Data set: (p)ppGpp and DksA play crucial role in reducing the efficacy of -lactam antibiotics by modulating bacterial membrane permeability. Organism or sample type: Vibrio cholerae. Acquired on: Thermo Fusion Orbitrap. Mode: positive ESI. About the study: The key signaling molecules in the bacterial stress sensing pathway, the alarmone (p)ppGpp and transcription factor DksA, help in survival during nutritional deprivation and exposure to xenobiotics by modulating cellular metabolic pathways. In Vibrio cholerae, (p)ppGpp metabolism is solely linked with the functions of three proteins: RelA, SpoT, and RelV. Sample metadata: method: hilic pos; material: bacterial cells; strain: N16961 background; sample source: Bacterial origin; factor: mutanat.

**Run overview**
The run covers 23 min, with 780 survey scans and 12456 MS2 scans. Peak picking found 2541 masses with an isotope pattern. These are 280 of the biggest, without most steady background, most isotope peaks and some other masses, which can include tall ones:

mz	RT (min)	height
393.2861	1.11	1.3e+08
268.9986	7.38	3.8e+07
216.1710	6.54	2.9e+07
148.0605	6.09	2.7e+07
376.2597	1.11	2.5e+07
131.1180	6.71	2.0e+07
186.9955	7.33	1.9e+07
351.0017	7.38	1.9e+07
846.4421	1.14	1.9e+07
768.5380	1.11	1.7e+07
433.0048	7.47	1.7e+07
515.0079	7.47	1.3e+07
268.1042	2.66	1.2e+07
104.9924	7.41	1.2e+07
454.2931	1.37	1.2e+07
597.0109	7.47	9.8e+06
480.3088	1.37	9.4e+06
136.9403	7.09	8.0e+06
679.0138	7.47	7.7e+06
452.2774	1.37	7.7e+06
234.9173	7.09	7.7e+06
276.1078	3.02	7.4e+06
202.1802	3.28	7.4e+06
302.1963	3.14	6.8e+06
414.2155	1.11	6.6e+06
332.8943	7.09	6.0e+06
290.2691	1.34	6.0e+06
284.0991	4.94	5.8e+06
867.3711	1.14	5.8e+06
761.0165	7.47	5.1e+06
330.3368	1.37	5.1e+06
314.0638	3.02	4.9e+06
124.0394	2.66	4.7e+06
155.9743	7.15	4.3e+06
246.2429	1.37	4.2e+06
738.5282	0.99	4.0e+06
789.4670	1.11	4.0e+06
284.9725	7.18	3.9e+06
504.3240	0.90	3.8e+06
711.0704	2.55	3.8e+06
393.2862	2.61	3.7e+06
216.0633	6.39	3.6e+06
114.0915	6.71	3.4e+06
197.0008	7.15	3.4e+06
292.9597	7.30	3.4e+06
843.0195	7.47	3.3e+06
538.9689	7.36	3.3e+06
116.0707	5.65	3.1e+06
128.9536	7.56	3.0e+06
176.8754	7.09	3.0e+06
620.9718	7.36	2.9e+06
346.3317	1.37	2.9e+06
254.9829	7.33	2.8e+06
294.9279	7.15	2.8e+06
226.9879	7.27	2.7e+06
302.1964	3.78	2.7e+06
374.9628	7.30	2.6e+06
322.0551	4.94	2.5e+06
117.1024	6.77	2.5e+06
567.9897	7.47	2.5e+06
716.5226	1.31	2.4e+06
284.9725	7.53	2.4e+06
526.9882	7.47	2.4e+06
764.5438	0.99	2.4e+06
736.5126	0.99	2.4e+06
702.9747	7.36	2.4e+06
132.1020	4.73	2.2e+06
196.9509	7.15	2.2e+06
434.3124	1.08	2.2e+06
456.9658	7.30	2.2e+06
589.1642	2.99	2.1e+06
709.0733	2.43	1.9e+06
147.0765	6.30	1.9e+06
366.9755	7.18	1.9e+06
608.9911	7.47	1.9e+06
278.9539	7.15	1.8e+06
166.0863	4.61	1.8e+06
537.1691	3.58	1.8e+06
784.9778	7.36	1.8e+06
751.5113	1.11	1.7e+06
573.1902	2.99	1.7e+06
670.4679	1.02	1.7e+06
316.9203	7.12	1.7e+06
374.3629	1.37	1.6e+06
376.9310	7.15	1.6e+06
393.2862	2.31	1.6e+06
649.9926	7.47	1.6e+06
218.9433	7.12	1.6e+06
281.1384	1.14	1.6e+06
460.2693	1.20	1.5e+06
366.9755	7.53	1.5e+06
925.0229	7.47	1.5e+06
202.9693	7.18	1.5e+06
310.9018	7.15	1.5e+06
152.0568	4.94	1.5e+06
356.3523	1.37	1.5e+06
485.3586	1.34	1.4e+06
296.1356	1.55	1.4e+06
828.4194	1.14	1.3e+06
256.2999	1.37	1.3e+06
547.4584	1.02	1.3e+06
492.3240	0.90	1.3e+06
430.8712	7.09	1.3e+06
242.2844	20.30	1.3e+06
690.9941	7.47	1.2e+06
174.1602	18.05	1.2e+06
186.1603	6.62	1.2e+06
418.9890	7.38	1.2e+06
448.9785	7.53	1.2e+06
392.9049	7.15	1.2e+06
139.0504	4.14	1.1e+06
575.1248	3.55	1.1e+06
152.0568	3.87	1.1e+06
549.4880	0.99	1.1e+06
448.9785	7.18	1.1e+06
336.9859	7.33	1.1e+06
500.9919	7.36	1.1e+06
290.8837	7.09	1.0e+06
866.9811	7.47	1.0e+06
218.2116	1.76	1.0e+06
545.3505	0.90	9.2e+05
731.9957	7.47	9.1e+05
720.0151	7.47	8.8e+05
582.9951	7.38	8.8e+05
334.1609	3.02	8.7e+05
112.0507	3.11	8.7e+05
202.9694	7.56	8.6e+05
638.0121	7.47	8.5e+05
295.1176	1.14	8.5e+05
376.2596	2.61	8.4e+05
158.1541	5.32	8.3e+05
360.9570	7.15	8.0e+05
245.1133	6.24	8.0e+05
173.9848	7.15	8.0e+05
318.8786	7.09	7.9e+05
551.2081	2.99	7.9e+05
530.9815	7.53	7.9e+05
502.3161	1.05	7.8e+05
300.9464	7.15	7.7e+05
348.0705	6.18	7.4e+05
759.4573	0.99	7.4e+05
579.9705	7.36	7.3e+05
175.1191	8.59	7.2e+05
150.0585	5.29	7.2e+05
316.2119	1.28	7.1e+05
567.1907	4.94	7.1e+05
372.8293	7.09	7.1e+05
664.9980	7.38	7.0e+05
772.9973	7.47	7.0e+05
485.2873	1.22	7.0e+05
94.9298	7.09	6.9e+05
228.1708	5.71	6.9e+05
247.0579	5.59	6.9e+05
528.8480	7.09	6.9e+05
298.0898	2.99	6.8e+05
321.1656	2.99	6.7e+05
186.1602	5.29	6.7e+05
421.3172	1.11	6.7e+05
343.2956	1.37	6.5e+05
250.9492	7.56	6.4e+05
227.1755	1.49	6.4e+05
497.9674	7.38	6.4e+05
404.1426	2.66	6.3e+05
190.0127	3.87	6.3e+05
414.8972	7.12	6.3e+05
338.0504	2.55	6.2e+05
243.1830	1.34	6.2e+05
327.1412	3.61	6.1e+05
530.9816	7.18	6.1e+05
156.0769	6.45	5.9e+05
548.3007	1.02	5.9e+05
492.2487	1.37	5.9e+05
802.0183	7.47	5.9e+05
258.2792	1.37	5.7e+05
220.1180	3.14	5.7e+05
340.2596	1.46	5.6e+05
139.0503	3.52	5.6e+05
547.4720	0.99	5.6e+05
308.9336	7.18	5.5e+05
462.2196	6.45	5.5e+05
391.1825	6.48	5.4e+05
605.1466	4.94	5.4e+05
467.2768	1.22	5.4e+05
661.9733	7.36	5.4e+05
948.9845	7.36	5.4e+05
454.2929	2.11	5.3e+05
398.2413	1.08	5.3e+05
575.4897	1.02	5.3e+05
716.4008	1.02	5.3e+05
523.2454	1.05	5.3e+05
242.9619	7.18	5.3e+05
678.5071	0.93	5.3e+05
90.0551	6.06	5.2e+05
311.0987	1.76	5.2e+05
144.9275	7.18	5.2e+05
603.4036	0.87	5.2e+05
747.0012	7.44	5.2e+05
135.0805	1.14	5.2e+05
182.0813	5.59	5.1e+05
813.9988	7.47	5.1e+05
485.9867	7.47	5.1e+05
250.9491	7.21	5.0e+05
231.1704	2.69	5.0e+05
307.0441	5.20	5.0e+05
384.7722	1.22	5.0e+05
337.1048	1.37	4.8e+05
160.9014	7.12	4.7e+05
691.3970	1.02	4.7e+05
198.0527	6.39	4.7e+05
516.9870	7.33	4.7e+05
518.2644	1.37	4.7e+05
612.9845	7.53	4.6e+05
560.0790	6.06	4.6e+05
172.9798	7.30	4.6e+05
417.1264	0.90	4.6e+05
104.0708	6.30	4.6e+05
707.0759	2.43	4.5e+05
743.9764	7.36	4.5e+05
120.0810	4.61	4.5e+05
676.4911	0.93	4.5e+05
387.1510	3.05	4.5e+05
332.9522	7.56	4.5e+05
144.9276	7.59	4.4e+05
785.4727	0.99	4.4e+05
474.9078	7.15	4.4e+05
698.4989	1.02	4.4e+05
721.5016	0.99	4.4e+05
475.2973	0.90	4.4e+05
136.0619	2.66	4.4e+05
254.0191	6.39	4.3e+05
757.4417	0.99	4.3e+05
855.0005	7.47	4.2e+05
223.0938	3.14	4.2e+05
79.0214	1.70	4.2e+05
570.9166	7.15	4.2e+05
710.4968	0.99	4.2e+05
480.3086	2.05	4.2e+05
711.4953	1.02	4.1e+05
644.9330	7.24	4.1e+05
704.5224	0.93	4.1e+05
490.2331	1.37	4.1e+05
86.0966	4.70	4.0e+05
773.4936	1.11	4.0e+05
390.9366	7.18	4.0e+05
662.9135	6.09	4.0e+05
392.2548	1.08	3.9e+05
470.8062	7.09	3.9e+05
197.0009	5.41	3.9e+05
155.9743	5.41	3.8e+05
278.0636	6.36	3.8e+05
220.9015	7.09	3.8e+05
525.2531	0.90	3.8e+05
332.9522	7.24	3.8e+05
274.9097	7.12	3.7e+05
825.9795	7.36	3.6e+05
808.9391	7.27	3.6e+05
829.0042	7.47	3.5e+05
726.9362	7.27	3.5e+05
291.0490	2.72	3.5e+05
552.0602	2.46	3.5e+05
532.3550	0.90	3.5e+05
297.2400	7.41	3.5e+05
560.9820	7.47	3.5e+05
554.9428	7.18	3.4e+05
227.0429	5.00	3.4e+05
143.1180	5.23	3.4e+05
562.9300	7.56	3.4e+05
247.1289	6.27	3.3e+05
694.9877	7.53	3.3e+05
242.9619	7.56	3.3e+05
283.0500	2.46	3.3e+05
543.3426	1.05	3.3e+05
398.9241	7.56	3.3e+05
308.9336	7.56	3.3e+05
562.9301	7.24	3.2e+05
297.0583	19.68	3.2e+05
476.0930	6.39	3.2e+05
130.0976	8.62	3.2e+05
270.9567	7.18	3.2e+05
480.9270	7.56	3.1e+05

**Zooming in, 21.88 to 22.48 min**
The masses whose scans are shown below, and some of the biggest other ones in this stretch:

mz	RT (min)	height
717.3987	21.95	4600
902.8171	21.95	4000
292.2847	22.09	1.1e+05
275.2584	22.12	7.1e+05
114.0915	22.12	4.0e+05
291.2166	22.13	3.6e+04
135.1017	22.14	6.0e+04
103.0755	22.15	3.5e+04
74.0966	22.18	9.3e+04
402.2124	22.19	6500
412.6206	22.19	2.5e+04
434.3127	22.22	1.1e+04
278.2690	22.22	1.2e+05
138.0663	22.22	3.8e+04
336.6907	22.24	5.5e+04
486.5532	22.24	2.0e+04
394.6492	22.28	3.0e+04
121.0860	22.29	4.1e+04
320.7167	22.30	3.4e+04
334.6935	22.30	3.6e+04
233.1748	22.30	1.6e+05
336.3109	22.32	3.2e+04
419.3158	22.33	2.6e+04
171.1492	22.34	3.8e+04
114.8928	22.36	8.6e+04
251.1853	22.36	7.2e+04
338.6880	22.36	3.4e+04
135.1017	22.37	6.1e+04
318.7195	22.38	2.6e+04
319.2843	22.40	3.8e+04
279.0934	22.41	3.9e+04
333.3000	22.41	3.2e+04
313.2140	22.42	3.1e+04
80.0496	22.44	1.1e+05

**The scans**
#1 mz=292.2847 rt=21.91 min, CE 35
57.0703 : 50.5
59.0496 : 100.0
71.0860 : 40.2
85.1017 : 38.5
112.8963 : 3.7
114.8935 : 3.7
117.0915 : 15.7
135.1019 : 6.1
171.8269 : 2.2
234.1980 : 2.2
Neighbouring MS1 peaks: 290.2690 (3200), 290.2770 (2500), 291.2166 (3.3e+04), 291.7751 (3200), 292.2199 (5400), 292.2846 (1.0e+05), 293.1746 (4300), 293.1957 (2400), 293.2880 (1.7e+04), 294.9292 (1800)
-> Ion C16H38NO3+, likely [M+NH4]+ of C16H34O3; structure open.
Peak formulas, by exact mass:
- 57.0703 C4H9+
- 59.0496 C3H7O+
- 71.0860 C5H11+
- 85.1017 C6H13+
- 117.0915 C6H13O2+
- 135.1019 C6H15O3+

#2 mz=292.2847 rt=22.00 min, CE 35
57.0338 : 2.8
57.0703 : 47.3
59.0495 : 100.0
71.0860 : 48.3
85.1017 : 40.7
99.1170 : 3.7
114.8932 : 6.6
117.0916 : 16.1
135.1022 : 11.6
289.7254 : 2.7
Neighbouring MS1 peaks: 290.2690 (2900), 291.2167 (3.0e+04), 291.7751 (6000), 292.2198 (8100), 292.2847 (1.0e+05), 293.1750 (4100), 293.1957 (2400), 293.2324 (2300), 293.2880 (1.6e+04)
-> Ion C16H38NO3+, likely [M+NH4]+ of C16H34O3; structure open.
Peak formulas, by exact mass:
- 57.0703 C4H9+
- 59.0495 C3H7O+
- 71.0860 C5H11+
- 85.1017 C6H13+
- 117.0916 C6H13O2+
- 135.1022 C6H15O3+

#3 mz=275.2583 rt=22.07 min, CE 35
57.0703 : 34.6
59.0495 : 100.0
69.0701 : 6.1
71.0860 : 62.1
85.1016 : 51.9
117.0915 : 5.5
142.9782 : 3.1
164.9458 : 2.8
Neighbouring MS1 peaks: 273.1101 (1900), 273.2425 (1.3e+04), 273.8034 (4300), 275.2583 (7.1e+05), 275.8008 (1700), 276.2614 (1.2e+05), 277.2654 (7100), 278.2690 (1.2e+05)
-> Ion C16H35O3+, likely [M+H]+ of C16H34O3; structure open.
Peak formulas, by exact mass:
- 57.0703 C4H9+
- 59.0495 C3H7O+
- 69.0701 C5H9+
- 71.0860 C5H11+
- 85.1016 C6H13+
- 117.0915 C6H13O2+
Candidates for C16H34O3 [M+H]+, with the chance of each:
- 1-(1-decoxypropan-2-yloxy)propan-2-ol, CCCCCCCCCCOCC(C)OCC(C)O: 0.11
- CC(C)CCCC(C)CCOCC(C)OCC(C)O (in silico): 0.08
- none of these: 0.81

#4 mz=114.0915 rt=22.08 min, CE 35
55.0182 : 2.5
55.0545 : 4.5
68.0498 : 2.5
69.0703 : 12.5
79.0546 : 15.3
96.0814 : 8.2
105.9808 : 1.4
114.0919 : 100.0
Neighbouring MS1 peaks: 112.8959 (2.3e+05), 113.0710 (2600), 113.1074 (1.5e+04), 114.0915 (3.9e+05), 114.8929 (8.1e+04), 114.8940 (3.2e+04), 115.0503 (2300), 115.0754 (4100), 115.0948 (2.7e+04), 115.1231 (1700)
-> Composition C6H12NO+; not identified further.
Peak formulas, by exact mass:
- 55.0182 C3H3O+ (C3H9N lost)
- 55.0545 C4H7+ (C2H5NO lost)
- 68.0498 C4H6N+ (C2H6O lost)
- 69.0703 C5H9+ (CH3NO lost)
- 79.0546 C6H7+ (H2O + NH3 lost)
- 96.0814 C6H10N+ (H2O lost)
- 114.0919 C6H12NO+ precursor

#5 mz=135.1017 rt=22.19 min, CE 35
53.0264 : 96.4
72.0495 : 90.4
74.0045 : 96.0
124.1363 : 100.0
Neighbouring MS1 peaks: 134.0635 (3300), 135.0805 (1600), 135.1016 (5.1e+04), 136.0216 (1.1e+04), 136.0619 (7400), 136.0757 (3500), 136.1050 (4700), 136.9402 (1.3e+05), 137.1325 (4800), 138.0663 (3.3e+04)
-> Ion formula probably C6H15O3+. Some main peaks are unassigned, so the spectrum may be mixed.

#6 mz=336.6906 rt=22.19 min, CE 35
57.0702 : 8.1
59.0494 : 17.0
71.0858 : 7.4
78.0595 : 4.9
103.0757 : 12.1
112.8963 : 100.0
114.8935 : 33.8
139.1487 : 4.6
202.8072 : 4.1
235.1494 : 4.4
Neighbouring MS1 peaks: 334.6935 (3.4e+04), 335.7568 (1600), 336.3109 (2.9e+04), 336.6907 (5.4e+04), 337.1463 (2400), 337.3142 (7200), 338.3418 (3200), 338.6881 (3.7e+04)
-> Likely inorganic or metal-containing ion.

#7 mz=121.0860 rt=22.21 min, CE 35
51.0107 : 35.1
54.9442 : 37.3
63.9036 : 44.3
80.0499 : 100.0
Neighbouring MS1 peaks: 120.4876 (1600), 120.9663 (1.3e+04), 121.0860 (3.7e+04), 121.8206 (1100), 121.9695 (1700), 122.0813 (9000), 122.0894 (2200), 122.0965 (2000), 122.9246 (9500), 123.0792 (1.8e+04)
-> Ion formula probably C5H13O3+. Some main peaks are unassigned, so the spectrum may be mixed.

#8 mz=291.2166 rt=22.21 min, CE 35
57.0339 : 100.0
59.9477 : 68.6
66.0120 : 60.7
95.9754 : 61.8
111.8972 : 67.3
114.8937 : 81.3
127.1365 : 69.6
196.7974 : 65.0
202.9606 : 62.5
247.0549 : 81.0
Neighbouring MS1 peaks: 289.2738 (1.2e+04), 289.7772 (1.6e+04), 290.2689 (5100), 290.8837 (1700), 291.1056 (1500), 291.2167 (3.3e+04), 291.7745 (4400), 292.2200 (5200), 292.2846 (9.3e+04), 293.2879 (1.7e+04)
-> Composition C15H31O5+; not identified further. A better scan would help confirm this. Some main peaks are unassigned, so the spectrum may be mixed.

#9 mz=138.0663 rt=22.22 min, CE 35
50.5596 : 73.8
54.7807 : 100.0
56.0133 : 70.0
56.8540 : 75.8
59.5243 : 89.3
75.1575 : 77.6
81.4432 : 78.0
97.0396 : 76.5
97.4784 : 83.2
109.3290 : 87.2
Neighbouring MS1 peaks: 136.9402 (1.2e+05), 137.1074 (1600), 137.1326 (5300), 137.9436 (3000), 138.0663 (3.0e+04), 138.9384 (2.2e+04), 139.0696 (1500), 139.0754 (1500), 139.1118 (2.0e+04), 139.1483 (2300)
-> Composition C6H8N3O+; not identified further. A better scan would help confirm this. Some main peaks are unassigned, so the spectrum may be mixed.

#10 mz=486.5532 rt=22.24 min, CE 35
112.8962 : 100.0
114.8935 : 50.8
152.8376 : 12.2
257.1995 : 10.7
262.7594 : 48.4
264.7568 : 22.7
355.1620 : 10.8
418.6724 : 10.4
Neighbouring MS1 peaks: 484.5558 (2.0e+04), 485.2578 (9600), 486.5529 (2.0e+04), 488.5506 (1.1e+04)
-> Likely inorganic or metal-containing ion.

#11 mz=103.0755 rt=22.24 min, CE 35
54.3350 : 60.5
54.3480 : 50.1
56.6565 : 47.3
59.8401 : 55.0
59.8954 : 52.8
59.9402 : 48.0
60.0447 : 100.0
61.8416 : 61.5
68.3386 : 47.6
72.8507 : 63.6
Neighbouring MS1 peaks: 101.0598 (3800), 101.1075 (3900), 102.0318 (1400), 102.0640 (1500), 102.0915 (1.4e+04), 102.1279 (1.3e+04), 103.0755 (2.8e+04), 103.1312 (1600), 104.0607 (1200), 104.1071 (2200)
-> Composition C5H11O2+; not identified further. May be an in-source fragment. Some main peaks are unassigned, so the spectrum may be mixed.

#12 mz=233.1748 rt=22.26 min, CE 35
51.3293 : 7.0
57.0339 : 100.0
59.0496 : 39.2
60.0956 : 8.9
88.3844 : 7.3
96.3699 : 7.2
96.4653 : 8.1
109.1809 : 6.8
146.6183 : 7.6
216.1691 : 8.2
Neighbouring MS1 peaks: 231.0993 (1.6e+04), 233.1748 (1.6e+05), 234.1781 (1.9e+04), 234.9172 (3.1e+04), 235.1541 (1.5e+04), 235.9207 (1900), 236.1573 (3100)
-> Composition C12H25O4+; not identified further.
Peak formulas, by exact mass:
- 57.0339 C3H5O+
- 59.0496 C3H7O+
Candidates, with the chance of each:
- Tetrapropylene glycol, CC(O)COC(C)COC(C)COC(C)CO as [M+H-H2O]+: 0.05
- 3-[3-(3-prop-2-enoxypropoxy)propoxy]propan-1-ol, C=CCOCCCOCCCOCCCO as [M+H]+: 0.05
- CC=COC(C)COCC(C)OCC(C)O as [M+H]+ (in silico): 0.04
- none of these: 0.86

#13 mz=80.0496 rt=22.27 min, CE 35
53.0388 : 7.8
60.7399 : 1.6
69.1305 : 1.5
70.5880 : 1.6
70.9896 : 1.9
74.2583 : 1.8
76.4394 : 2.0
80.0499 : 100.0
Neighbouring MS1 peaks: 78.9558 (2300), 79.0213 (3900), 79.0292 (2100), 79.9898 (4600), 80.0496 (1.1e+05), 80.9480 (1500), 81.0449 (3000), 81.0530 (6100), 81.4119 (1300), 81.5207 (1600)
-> Composition C5H6N+; not identified further. A better scan would help confirm this.

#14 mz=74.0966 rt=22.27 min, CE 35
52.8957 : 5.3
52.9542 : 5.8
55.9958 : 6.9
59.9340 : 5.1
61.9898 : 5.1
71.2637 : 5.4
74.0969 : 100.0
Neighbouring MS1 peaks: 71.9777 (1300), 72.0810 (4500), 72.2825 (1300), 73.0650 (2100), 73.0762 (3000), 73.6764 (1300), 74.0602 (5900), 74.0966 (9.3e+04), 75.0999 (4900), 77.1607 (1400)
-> Ion formula probably C4H12N+.

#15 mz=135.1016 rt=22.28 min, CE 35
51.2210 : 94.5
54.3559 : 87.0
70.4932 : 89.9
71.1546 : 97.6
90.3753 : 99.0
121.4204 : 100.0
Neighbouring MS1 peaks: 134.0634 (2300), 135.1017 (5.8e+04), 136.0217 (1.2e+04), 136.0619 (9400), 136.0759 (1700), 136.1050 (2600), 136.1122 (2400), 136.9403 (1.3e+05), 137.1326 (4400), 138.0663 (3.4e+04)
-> Composition C6H15O3+; not identified further. A better scan would help confirm this. Some main peaks are unassigned, so the spectrum may be mixed.

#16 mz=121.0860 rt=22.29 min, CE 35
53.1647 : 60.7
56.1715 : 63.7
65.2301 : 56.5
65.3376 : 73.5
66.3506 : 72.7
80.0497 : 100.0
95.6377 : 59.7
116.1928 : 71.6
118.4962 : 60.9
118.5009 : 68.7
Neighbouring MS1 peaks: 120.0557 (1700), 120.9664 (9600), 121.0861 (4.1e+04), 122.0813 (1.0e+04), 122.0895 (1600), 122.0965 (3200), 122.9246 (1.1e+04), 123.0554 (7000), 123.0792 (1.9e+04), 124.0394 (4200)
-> Ion formula probably C5H13O3+. A better scan would help confirm this. Some main peaks are unassigned, so the spectrum may be mixed.

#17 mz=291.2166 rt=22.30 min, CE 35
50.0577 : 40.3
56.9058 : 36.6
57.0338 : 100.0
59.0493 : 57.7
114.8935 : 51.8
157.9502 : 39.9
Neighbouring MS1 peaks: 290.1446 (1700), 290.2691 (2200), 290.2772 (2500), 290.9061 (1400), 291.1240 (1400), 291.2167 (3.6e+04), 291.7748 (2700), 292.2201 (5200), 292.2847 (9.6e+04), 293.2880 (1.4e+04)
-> Ion formula probably C15H31O5+. Some main peaks are unassigned, so the spectrum may be mixed.

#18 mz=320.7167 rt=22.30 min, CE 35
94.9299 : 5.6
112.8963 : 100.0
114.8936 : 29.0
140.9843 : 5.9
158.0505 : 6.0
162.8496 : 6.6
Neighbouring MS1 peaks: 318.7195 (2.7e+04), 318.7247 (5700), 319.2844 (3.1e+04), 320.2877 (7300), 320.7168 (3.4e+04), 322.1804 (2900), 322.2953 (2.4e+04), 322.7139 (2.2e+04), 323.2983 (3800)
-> Likely inorganic or metal-containing ion. A better scan would help confirm this.

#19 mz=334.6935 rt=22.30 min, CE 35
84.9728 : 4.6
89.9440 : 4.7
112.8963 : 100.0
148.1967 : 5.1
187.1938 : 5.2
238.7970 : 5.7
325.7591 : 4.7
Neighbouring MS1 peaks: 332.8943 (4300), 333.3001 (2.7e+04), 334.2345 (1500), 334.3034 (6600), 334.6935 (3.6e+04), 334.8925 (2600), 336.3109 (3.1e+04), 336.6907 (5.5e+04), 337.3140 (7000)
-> Likely inorganic or metal-containing ion.

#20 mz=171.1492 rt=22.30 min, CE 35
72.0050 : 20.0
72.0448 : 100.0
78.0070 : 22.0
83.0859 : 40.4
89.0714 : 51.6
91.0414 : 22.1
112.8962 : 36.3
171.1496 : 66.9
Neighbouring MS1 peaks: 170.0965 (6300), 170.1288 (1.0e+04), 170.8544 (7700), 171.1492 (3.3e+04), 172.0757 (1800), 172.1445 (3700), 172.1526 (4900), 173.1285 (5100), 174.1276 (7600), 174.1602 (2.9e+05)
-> Tentatively 3-Cyclohexyl-1,1-dimethylurea, CN(C)C(=O)NC1CCCCC1 (C9H18N2O, [M+H]+).
Peak formulas, by exact mass:
- 72.0448 C3H6NO+ (C6H13N lost)
- 83.0859 C6H11+ (C3H8N2O lost)
- 89.0714 C3H9N2O+ (C6H10 lost)
- 171.1496 C9H19N2O+ precursor
Candidates for C9H18N2O [M+H]+, with the chance of each:
- 3-Cyclohexyl-1,1-dimethylurea, CN(C)C(=O)NC1CCCCC1: 0.57
- N,N,4,4,6-pentamethyl-5,6-dihydro-1,3-oxazin-2-amine, CC1CC(C)(C)N=C(N(C)C)O1: 0.05
- none of these: 0.38

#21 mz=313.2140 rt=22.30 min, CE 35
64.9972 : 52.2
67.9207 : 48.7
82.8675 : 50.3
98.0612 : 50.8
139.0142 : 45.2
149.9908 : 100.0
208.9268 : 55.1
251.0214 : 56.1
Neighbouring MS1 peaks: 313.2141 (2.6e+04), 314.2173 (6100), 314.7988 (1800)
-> Composition C16H34KO3+; not identified further. This ion alone may not settle the call. Some main peaks are unassigned, so the spectrum may be mixed.

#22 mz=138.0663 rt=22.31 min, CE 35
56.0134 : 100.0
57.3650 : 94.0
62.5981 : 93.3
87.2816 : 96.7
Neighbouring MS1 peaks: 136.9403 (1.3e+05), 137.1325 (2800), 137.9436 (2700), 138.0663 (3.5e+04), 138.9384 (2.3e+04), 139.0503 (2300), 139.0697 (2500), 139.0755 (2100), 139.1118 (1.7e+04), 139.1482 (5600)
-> Composition C6H8N3O+; not identified further. A better scan would help confirm this. Some main peaks are unassigned, so the spectrum may be mixed.

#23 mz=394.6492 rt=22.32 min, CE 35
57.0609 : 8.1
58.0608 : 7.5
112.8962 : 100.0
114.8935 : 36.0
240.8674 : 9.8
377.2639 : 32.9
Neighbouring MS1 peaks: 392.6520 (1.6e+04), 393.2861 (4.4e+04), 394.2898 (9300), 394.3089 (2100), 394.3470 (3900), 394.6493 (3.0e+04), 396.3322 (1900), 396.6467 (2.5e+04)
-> Likely inorganic or metal-containing ion. A better scan would help confirm this.

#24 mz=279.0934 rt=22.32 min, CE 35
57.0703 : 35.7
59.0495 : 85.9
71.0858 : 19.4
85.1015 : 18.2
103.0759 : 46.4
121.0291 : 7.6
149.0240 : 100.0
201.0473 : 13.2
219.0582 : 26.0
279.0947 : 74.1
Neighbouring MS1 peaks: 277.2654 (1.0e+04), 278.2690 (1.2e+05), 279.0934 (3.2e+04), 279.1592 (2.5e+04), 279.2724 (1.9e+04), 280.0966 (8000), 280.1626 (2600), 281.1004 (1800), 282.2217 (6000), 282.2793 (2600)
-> Ion formula probably C18H16OP+. The spectrum may be mixed.

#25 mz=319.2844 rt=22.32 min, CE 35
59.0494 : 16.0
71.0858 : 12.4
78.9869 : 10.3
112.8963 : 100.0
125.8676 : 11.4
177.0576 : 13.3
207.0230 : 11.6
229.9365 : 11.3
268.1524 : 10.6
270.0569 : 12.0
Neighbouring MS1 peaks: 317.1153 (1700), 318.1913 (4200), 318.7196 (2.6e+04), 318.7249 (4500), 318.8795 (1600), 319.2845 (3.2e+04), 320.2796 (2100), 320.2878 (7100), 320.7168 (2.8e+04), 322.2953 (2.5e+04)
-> No annotation.

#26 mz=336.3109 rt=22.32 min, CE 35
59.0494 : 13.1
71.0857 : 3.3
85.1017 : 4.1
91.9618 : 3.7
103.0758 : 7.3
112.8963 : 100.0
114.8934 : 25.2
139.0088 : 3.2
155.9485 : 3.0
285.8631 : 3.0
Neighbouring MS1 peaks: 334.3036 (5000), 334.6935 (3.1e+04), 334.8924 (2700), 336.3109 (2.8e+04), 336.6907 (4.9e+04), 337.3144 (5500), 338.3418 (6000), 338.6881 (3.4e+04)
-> Ion formula probably C18H42NO4+. Some main peaks are unassigned, so the spectrum may be mixed. The spectrum may be mixed.

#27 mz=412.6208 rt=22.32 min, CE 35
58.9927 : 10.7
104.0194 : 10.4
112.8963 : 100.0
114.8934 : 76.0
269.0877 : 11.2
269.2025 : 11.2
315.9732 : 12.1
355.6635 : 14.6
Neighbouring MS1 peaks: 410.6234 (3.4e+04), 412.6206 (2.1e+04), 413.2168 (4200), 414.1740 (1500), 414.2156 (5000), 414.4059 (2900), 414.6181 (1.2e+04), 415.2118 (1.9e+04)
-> Likely inorganic or metal-containing ion.

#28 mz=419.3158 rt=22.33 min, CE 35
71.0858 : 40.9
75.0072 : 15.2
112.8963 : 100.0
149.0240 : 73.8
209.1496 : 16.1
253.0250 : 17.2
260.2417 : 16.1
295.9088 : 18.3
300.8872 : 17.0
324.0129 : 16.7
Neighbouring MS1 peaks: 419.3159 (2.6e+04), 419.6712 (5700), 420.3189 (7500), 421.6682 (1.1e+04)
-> Ion formula probably C26H43O4+. Some main peaks are unassigned, so the spectrum may be mixed.

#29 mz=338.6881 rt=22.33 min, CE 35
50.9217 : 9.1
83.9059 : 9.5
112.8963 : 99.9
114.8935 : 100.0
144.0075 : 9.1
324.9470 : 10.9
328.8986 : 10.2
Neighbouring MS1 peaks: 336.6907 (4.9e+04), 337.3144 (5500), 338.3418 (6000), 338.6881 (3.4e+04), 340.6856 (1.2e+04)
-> Likely inorganic or metal-containing ion. A better scan would help confirm this.

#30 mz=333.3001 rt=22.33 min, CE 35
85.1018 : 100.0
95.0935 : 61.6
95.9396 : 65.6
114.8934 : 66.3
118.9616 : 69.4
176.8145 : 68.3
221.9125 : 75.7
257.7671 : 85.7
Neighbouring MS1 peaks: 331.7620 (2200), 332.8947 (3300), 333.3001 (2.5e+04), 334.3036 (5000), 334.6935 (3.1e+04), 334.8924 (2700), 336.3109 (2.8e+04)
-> Ion formula probably C19H41O4+. Some main peaks are unassigned, so the spectrum may be mixed.

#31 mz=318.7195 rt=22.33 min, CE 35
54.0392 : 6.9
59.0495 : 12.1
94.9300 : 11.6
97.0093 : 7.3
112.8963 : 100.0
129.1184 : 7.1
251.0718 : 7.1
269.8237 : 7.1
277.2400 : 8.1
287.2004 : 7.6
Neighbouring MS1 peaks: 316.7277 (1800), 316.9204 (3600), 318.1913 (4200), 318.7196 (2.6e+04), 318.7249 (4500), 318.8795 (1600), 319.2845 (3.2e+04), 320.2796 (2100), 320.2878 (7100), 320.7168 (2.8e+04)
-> Likely inorganic or metal-containing ion. The spectrum may be mixed.

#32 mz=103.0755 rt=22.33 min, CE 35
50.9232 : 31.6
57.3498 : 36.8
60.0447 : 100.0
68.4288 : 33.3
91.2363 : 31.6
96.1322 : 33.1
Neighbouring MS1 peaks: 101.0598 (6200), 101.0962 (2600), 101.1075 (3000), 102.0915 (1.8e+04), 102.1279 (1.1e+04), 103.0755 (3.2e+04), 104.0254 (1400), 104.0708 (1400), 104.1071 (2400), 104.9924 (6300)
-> Ion C5H11O2+, likely [M+H]+ of C5H10O2; structure open. Some main peaks are unassigned, so the spectrum may be mixed.

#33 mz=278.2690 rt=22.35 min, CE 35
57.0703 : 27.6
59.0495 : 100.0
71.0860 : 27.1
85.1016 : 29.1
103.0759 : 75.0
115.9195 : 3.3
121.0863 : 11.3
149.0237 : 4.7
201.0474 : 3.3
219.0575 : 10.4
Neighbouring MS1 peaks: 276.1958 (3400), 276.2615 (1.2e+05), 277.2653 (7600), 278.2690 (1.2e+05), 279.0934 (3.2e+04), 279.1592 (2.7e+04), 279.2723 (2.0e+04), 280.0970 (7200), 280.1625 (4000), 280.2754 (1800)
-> [M+NH4]+ of C15H32O3; a weak lead is 1-[2-(2-methoxyethoxy)ethoxy]decane, CCCCCCCCCCOCCOCCOC or something close to it.
Peak formulas, by exact mass:
- 57.0703 C4H9+
- 59.0495 C3H7O+
- 71.0860 C5H11+
- 85.1016 C6H13+
- 103.0759 C5H11O2+
- 121.0863 C5H13O3+

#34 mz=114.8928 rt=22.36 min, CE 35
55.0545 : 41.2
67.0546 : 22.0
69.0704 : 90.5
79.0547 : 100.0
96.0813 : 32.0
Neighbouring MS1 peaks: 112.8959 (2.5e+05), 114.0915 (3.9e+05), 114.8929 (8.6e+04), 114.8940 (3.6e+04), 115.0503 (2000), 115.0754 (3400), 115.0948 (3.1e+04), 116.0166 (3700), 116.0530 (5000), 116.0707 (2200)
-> Not annotated.

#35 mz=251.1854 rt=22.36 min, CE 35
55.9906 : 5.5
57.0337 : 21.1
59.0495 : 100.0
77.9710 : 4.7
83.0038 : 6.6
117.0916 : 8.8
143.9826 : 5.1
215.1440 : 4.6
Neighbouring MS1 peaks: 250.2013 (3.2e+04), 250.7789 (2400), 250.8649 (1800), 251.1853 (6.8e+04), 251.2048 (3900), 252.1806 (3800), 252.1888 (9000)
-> [M+H]+ of C12H26O5; a weak lead is Tetrapropylene glycol, CC(O)COC(C)COC(C)COC(C)CO or something close to it. Likely class: Organooxygen compounds.
Peak formulas, by exact mass:
- 57.0337 C3H5O+
- 59.0495 C3H7O+
- 117.0916 C6H13O2+
Candidates for C12H26O5 [M+H]+, with the chance of each:
- Tetrapropylene glycol, CC(O)COC(C)COC(C)COC(C)CO: 0.32
- CC(O)COCC(C)OC(C)COCC(C)O: 0.07
- 1-[2-[2-(2-hydroxypropoxy)propoxy]propoxy]propan-2-ol, CC(O)COCC(C)OCC(C)OCC(C)O: 0.06
- 3-[3-[3-(3-hydroxypropoxy)propoxy]propoxy]propan-1-ol, OCCCOCCCOCCCOCCCO: 0.04
- none of these: 0.51

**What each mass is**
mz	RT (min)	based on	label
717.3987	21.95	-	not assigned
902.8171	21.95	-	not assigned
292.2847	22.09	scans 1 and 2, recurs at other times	probably C16H34O3 [M+NH4]+ (perhaps background, or a peak's tail)
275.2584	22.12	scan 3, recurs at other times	probably C16H34O3 [M+H]+ (perhaps background, or a peak's tail)
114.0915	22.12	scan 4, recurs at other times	C6H12NO+ (perhaps background, or a peak's tail)
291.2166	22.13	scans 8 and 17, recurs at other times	probably C15H31O5+ (the spectrum may be mixed) (perhaps background, or a peak's tail)
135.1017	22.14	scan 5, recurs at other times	tentatively C6H15O3+ (the spectrum may be mixed) (perhaps background, or a peak's tail)
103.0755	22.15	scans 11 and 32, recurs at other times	probably C5H10O2 [M+H]+ (the spectrum may be mixed) (perhaps background, or a peak's tail)
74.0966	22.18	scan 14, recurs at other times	tentatively C4H12N+ (perhaps background, or a peak's tail)
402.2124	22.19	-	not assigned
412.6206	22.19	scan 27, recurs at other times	probably an inorganic or metal-containing ion (perhaps background, or a peak's tail)
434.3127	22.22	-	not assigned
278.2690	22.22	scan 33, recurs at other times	tentatively 1-[2-(2-methoxyethoxy)ethoxy]decane or an isomer, C15H32O3 [M+NH4]+, usually a lab contaminant (perhaps background, or a peak's tail)
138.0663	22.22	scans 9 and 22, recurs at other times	probably C6H8N3O+ (the spectrum may be mixed) (perhaps background, or a peak's tail)
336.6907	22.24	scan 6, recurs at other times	probably an inorganic or metal-containing ion (perhaps background, or a peak's tail)
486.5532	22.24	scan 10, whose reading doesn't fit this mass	not assigned
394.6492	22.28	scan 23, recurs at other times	probably an inorganic or metal-containing ion (perhaps background, or a peak's tail)
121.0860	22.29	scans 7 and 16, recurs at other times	tentatively C5H13O3+ (the spectrum may be mixed) (perhaps background, or a peak's tail)
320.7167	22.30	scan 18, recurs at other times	probably an inorganic or metal-containing ion (perhaps background, or a peak's tail)
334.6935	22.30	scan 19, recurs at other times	probably an inorganic or metal-containing ion (perhaps background, or a peak's tail)
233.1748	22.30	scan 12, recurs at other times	C12H25O4+ (perhaps background, or a peak's tail)
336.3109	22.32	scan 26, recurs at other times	tentatively C18H42NO4+ (the spectrum may be mixed) (perhaps background, or a peak's tail)
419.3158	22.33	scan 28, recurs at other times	tentatively C26H43O4+ (the spectrum may be mixed) (perhaps background, or a peak's tail)
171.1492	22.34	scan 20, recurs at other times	tentatively 3-Cyclohexyl-1,1-dimethylurea, C9H18N2O [M+H]+ (perhaps background, or a peak's tail)
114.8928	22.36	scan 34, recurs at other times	not assigned (perhaps background, or a peak's tail)
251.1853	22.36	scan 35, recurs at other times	tentatively Tetrapropylene glycol or an isomer, C12H26O5 [M+H]+, usually a lab contaminant (perhaps background, or a peak's tail)
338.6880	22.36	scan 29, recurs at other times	probably an inorganic or metal-containing ion (perhaps background, or a peak's tail)
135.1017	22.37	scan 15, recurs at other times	probably C6H15O3+ (the spectrum may be mixed) (perhaps background, or a peak's tail)
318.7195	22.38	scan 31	probably an inorganic or metal-containing ion
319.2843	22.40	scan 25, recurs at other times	not assigned (perhaps background, or a peak's tail)
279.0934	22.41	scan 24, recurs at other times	tentatively C18H16OP+ (the spectrum may be mixed) (perhaps background, or a peak's tail)
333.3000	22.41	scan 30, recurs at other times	tentatively C19H41O4+ (the spectrum may be mixed) (perhaps background, or a peak's tail)
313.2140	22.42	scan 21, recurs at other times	probably C16H34KO3+ (the spectrum may be mixed) (perhaps background, or a peak's tail)
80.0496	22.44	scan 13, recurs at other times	probably C5H6N+ (perhaps background, or a peak's tail)